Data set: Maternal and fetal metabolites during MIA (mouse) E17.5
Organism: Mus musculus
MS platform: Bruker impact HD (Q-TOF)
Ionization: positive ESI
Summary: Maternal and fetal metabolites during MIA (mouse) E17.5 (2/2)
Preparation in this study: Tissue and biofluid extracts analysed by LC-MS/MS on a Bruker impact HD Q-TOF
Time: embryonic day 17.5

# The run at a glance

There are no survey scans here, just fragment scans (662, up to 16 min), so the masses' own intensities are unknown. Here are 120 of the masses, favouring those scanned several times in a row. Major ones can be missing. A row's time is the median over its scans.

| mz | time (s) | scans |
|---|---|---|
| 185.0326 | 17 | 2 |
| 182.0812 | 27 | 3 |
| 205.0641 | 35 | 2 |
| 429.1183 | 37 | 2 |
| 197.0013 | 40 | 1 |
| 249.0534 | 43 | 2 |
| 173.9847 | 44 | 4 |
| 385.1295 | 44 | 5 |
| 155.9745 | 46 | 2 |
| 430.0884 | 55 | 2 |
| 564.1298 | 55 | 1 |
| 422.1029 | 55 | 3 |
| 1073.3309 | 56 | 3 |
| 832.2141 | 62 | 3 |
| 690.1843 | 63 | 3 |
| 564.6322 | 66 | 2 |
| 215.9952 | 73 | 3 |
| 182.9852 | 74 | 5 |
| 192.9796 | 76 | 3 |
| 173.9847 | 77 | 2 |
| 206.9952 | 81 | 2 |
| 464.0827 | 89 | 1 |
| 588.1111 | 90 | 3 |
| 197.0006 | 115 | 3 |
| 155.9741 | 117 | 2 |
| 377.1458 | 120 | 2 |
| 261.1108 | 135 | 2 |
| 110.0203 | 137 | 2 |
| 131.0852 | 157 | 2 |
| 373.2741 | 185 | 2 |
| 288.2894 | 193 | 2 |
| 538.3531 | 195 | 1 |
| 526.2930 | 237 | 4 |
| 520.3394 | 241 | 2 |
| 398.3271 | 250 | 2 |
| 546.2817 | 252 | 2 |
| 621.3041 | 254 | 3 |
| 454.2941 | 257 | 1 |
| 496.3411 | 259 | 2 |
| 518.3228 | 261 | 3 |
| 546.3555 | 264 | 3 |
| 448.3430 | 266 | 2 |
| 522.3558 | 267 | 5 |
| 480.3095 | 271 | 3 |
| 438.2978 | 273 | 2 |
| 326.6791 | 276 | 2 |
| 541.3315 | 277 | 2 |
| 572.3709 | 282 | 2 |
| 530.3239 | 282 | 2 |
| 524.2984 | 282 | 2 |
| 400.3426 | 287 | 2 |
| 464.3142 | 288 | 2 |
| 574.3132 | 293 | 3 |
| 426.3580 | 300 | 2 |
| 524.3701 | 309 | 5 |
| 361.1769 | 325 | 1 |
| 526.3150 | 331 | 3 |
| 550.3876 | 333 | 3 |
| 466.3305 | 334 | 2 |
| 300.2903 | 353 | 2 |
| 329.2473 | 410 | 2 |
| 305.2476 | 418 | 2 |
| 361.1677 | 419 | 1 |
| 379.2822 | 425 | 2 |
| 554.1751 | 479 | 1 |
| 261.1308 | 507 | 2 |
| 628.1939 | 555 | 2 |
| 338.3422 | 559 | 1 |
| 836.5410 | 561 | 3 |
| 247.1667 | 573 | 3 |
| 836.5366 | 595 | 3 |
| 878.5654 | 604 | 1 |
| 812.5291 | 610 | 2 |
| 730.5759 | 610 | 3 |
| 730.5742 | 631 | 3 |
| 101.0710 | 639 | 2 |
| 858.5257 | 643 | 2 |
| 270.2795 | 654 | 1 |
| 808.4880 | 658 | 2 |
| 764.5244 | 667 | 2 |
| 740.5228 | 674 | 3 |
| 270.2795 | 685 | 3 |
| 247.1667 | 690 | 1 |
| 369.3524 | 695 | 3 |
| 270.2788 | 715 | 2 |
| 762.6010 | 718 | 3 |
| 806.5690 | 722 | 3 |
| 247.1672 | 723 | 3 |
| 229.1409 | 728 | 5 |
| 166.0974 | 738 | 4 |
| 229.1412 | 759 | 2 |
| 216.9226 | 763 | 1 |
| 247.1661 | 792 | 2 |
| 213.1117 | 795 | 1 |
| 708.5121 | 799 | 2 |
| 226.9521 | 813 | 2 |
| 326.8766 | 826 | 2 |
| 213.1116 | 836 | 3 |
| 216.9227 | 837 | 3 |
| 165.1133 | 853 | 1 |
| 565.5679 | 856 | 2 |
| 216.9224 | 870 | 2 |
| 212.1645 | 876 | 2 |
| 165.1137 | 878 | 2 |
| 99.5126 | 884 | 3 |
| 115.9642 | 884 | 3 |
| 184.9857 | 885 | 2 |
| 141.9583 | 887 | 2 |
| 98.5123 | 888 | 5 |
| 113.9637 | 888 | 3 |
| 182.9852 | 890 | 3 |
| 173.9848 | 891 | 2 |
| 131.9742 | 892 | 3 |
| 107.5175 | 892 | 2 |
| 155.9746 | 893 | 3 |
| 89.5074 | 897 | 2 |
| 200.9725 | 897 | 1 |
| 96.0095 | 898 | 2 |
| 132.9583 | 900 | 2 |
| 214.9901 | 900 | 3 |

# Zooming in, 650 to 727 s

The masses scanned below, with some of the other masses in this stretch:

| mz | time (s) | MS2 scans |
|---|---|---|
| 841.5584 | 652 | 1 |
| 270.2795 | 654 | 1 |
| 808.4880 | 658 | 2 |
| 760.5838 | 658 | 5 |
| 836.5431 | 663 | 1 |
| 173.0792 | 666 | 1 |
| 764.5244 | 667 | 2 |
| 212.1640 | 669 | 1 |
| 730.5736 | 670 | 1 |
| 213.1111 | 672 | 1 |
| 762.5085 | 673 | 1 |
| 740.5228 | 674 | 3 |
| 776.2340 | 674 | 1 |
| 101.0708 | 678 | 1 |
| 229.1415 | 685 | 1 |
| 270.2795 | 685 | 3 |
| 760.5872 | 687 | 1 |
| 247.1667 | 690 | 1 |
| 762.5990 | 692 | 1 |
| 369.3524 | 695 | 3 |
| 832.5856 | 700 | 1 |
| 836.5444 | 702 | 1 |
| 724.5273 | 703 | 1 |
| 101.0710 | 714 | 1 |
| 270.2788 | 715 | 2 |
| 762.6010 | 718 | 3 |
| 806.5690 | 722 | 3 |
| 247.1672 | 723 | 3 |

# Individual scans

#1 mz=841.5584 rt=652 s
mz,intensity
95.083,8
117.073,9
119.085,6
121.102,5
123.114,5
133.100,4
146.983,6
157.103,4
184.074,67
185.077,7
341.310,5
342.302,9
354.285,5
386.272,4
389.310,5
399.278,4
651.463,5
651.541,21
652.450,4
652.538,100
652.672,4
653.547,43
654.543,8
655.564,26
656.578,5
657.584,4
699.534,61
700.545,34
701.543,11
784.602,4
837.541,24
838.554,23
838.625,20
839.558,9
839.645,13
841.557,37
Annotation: Best ion formula, uncertain: C49H79NO8P+. The selected precursor is its M+1 isotope peak.

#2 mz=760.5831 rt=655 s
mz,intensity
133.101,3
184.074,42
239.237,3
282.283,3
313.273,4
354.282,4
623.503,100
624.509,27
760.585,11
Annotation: Best ion formula, uncertain: C42H83NO8P+. A better scan would help confirm this.
Peaks:
  m/z 760.585 C42H83NO8P+ (precursor)
  m/z 354.282 C24H36NO+
  m/z 184.074 C5H15NO4P+

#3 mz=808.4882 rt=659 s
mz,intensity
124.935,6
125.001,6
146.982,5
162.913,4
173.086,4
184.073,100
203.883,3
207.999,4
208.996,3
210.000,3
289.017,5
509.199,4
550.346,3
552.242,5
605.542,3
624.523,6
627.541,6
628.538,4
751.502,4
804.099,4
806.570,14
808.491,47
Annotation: Tentatively the lipid PC 34:4;O (C42H76NO9P, [M+K]+).
Peaks:
  m/z 808.491 C42H76KNO9P+ (precursor)
  m/z 125.001 C4H6KO2+

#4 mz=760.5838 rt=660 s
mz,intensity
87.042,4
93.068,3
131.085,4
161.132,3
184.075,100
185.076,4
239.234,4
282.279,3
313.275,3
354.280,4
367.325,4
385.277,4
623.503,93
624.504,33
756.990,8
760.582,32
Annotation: phosphatidylcholine; PC 34:1; C42H82NO8P; [M+H]+.
Peaks:
  m/z 760.582 C42H83NO8P+ (precursor)
  m/z 354.280 C24H36NO+
  m/z 131.085 C10H11+

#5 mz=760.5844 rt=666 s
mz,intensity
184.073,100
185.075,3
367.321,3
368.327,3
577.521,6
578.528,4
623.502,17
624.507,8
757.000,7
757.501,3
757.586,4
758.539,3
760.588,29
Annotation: PC 34:1, C42H82NO8P, [M+H]+; phosphatidylcholine by its class-specific fragments. Sum composition; the individual chains are not resolved.
Peaks:
  m/z 760.588 C42H83NO8P+ (precursor)
  m/z 577.521 C37H69O4+ loss of C5H14NO4P
  m/z 184.073 C5H15NO4P+

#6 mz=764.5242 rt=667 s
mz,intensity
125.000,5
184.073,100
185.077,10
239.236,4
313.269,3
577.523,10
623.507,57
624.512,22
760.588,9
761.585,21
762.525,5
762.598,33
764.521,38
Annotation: Ion formula C43H75NO8P+; adduct and structure open. Class: Glycerophospholipids.
Peaks:
  m/z 764.521 C43H75NO8P+ (precursor)
  m/z 623.507 C41H67O4+ loss of C2H8NO4P
  m/z 239.236 C16H31O+
  m/z 184.073 C5H15NO4P+
  m/z 125.000 C2H6O4P+

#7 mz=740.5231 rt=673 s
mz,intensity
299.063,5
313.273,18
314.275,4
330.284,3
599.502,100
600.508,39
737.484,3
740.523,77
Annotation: PE 36:4, C41H74NO8P, [M+H]+; phosphatidylethanolamine by its class-specific fragments. Only the total of carbons and double bonds is known.
Peaks:
  m/z 740.523 C41H75NO8P+ (precursor)
  m/z 599.502 C39H67O4+ loss of C2H8NO4P
  m/z 313.273 C19H37O3+

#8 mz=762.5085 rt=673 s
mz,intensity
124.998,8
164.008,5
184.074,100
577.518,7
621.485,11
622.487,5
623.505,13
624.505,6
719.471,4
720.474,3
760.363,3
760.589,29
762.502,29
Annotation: Elutes with scan 7, and the two masses fit one molecule, C41H74NO8P, as [M+H]+ there and [M+Na]+ here. Going by this scan only: Ion formula C43H73NO8P+; adduct and structure open. Class: Glycerophospholipids.
Peaks:
  m/z 762.502 C43H73NO8P+ (precursor)
  m/z 623.505 C41H67O4+ loss of C2H6NO4P
  m/z 577.518 C37H69O4+ loss of C6H4NO4P
  m/z 184.074 C5H15NO4P+

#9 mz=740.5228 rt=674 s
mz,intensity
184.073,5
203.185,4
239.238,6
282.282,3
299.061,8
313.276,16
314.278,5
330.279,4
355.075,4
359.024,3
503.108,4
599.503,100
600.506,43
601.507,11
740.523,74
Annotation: Ion formula C41H75NO8P+; adduct and structure open. Class: Glycerophospholipids.
Peaks:
  m/z 740.523 C41H75NO8P+ (precursor)
  m/z 599.503 C39H67O4+ loss of C2H8NO4P
  m/z 239.238 C16H31O+
  m/z 184.073 C5H15NO4P+

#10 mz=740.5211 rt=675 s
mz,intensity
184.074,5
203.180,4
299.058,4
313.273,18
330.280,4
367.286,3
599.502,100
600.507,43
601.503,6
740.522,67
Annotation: Lipid: PE 36:4 (C41H74NO8P, [M+H]+).
Peaks:
  m/z 740.522 C41H75NO8P+ (precursor)
  m/z 599.502 C39H67O4+ loss of C2H8NO4P
  m/z 313.273 C19H37O3+

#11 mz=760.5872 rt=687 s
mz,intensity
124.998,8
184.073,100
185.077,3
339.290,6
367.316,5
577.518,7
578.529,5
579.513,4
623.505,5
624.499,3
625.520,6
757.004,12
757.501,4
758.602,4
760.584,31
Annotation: PC 34:1, C42H82NO8P, [M+H]+; phosphatidylcholine by its class-specific fragments.
Peaks:
  m/z 760.584 C42H83NO8P+ (precursor)
  m/z 577.518 C37H69O4+ loss of C5H14NO4P
  m/z 339.290 C21H39O3+
  m/z 184.073 C5H15NO4P+

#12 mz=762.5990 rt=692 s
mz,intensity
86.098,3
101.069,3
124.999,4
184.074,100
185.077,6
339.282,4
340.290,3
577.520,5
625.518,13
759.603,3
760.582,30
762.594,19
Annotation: phosphatidylcholine; PC 34:0; C42H84NO8P; [M+H]+. Only the total of carbons and double bonds is known.
Peaks:
  m/z 762.594 C42H85NO8P+ (precursor)
  m/z 577.520 C37H69O4+
  m/z 184.074 C5H15NO4P+
  m/z 124.999 C2H6O4P+

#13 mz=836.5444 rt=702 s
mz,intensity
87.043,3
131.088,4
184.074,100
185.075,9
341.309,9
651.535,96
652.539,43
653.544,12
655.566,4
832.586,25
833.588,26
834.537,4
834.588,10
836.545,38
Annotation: [M+H]+ of PS 40:6, C46H78NO10P (rule-based lipid annotation).

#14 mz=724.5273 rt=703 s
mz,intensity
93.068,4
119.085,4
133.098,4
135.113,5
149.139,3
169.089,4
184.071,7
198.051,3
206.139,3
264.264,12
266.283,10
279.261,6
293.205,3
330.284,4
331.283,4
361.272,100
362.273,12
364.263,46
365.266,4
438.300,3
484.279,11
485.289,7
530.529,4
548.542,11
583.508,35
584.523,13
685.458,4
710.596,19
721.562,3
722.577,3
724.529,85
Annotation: Ion formula C41H75NO7P+; adduct and structure open. Class: Glycerophospholipids.
Peaks:
  m/z 724.529 C41H75NO7P+ (precursor)
  m/z 583.508 C39H67O3+ loss of C2H8NO4P
  m/z 548.542 C36H70NO2+ loss of C5H5O5P
  m/z 484.279 C25H43NO6P+
  m/z 361.272 C23H37O3+
  m/z 331.283 C19H39O4+
  m/z 266.283 C18H36N+
  m/z 119.085 C9H11+

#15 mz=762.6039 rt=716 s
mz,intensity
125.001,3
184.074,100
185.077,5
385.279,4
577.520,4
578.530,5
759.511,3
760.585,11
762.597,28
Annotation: PC 34:0, C42H84NO8P, [M+H]+; phosphatidylcholine by its class-specific fragments. Sum composition; the individual chains are not resolved.
Peaks:
  m/z 762.597 C42H85NO8P+ (precursor)
  m/z 577.520 C37H69O4+
  m/z 184.074 C5H15NO4P+

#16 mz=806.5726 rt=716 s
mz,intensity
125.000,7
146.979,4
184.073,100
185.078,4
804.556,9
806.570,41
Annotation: Appears at about the same time as scan 15, and the two masses fit one molecule, C42H84NO8P, as [M+H]+ there and [M+2Na-H]+ here. Without that clue: Likely formula C46H80NO8P ([M+H]+, ion C46H81NO8P+). Class: Glycerophospholipids.
Peaks:
  m/z 806.570 C46H81NO8P+ (precursor)
  m/z 184.073 C5H15NO4P+
  m/z 125.000 C2H6O4P+

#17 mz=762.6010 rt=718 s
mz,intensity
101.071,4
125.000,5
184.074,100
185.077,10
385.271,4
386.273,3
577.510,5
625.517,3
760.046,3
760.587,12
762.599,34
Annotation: Lipid: PC 34:0 (C42H84NO8P, [M+H]+).
Peaks:
  m/z 762.599 C42H85NO8P+ (precursor)
  m/z 184.074 C5H15NO4P+
  m/z 125.000 C2H6O4P+

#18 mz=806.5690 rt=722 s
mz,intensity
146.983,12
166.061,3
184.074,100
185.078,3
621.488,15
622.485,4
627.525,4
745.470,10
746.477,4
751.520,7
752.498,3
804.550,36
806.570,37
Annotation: Elutes with scan 15, and the two masses fit one molecule, C42H84NO8P, as [M+H]+ there and [M+2Na-H]+ here. From this scan alone: Likely formula C46H80NO8P ([M+H]+, ion C46H81NO8P+). Class: Glycerophospholipids.
Peaks:
  m/z 806.570 C46H81NO8P+ (precursor)
  m/z 184.074 C5H15NO4P+

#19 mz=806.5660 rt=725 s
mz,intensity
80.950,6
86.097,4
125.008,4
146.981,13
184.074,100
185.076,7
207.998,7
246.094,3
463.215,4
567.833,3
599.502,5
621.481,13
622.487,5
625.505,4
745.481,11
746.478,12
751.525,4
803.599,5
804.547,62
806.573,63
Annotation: Appears at about the same time as scan 15, and together they fit one molecule, C42H84NO8P, as [M+H]+ there and [M+2Na-H]+ here. Going by this scan only: Likely formula C46H80NO8P ([M+H]+, ion C46H81NO8P+). Class: Glycerophospholipids.
Peaks:
  m/z 806.573 C46H81NO8P+ (precursor)
  m/z 621.481 C34H70O7P+ loss of C12H11NO
  m/z 599.502 C39H67O4+
  m/z 86.097 C5H12N+

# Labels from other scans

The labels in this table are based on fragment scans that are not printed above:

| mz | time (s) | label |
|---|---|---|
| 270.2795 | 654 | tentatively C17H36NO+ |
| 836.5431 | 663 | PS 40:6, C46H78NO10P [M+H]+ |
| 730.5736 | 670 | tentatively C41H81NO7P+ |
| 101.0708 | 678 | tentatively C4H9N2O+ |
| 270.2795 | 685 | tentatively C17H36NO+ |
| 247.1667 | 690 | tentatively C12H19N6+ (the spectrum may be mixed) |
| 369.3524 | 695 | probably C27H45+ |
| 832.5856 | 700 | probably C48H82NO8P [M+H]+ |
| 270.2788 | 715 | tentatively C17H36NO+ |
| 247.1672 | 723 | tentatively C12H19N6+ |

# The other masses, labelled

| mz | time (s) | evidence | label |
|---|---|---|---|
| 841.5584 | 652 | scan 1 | perhaps an isotope peak of C49H79NO8P+ |
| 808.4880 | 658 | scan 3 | tentatively PC 34:4;O, C42H76NO9P [M+K]+ |
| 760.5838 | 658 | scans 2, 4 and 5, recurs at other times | PC 34:1, C42H82NO8P [M+H]+ (perhaps background, or a peak's tail) |
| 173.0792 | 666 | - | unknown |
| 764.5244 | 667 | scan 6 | C43H75NO8P+ |
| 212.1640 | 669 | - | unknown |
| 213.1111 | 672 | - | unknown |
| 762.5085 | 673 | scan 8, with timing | C43H73NO8P+, though it may just be [M+Na]+ of the molecule that gives 740.5228 (PE 36:4) |
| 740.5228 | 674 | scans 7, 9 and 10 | PE 36:4, C41H74NO8P [M+H]+ |
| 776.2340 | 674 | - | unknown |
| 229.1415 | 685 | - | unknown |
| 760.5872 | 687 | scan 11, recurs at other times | PC 34:1, C42H82NO8P [M+H]+ (perhaps background, or a peak's tail) |
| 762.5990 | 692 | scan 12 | PC 34:0, C42H84NO8P [M+H]+ |
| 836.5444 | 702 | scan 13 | PS 40:6, C46H78NO10P [M+H]+ |
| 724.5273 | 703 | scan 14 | C41H75NO7P+ |
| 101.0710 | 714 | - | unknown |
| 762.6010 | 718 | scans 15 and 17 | PC 34:0, C42H84NO8P [M+H]+ |
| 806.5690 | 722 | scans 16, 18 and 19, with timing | probably C46H80NO8P [M+H]+, though it may just be [M+2Na-H]+ of the molecule that gives 762.6010 (PC 34:0) |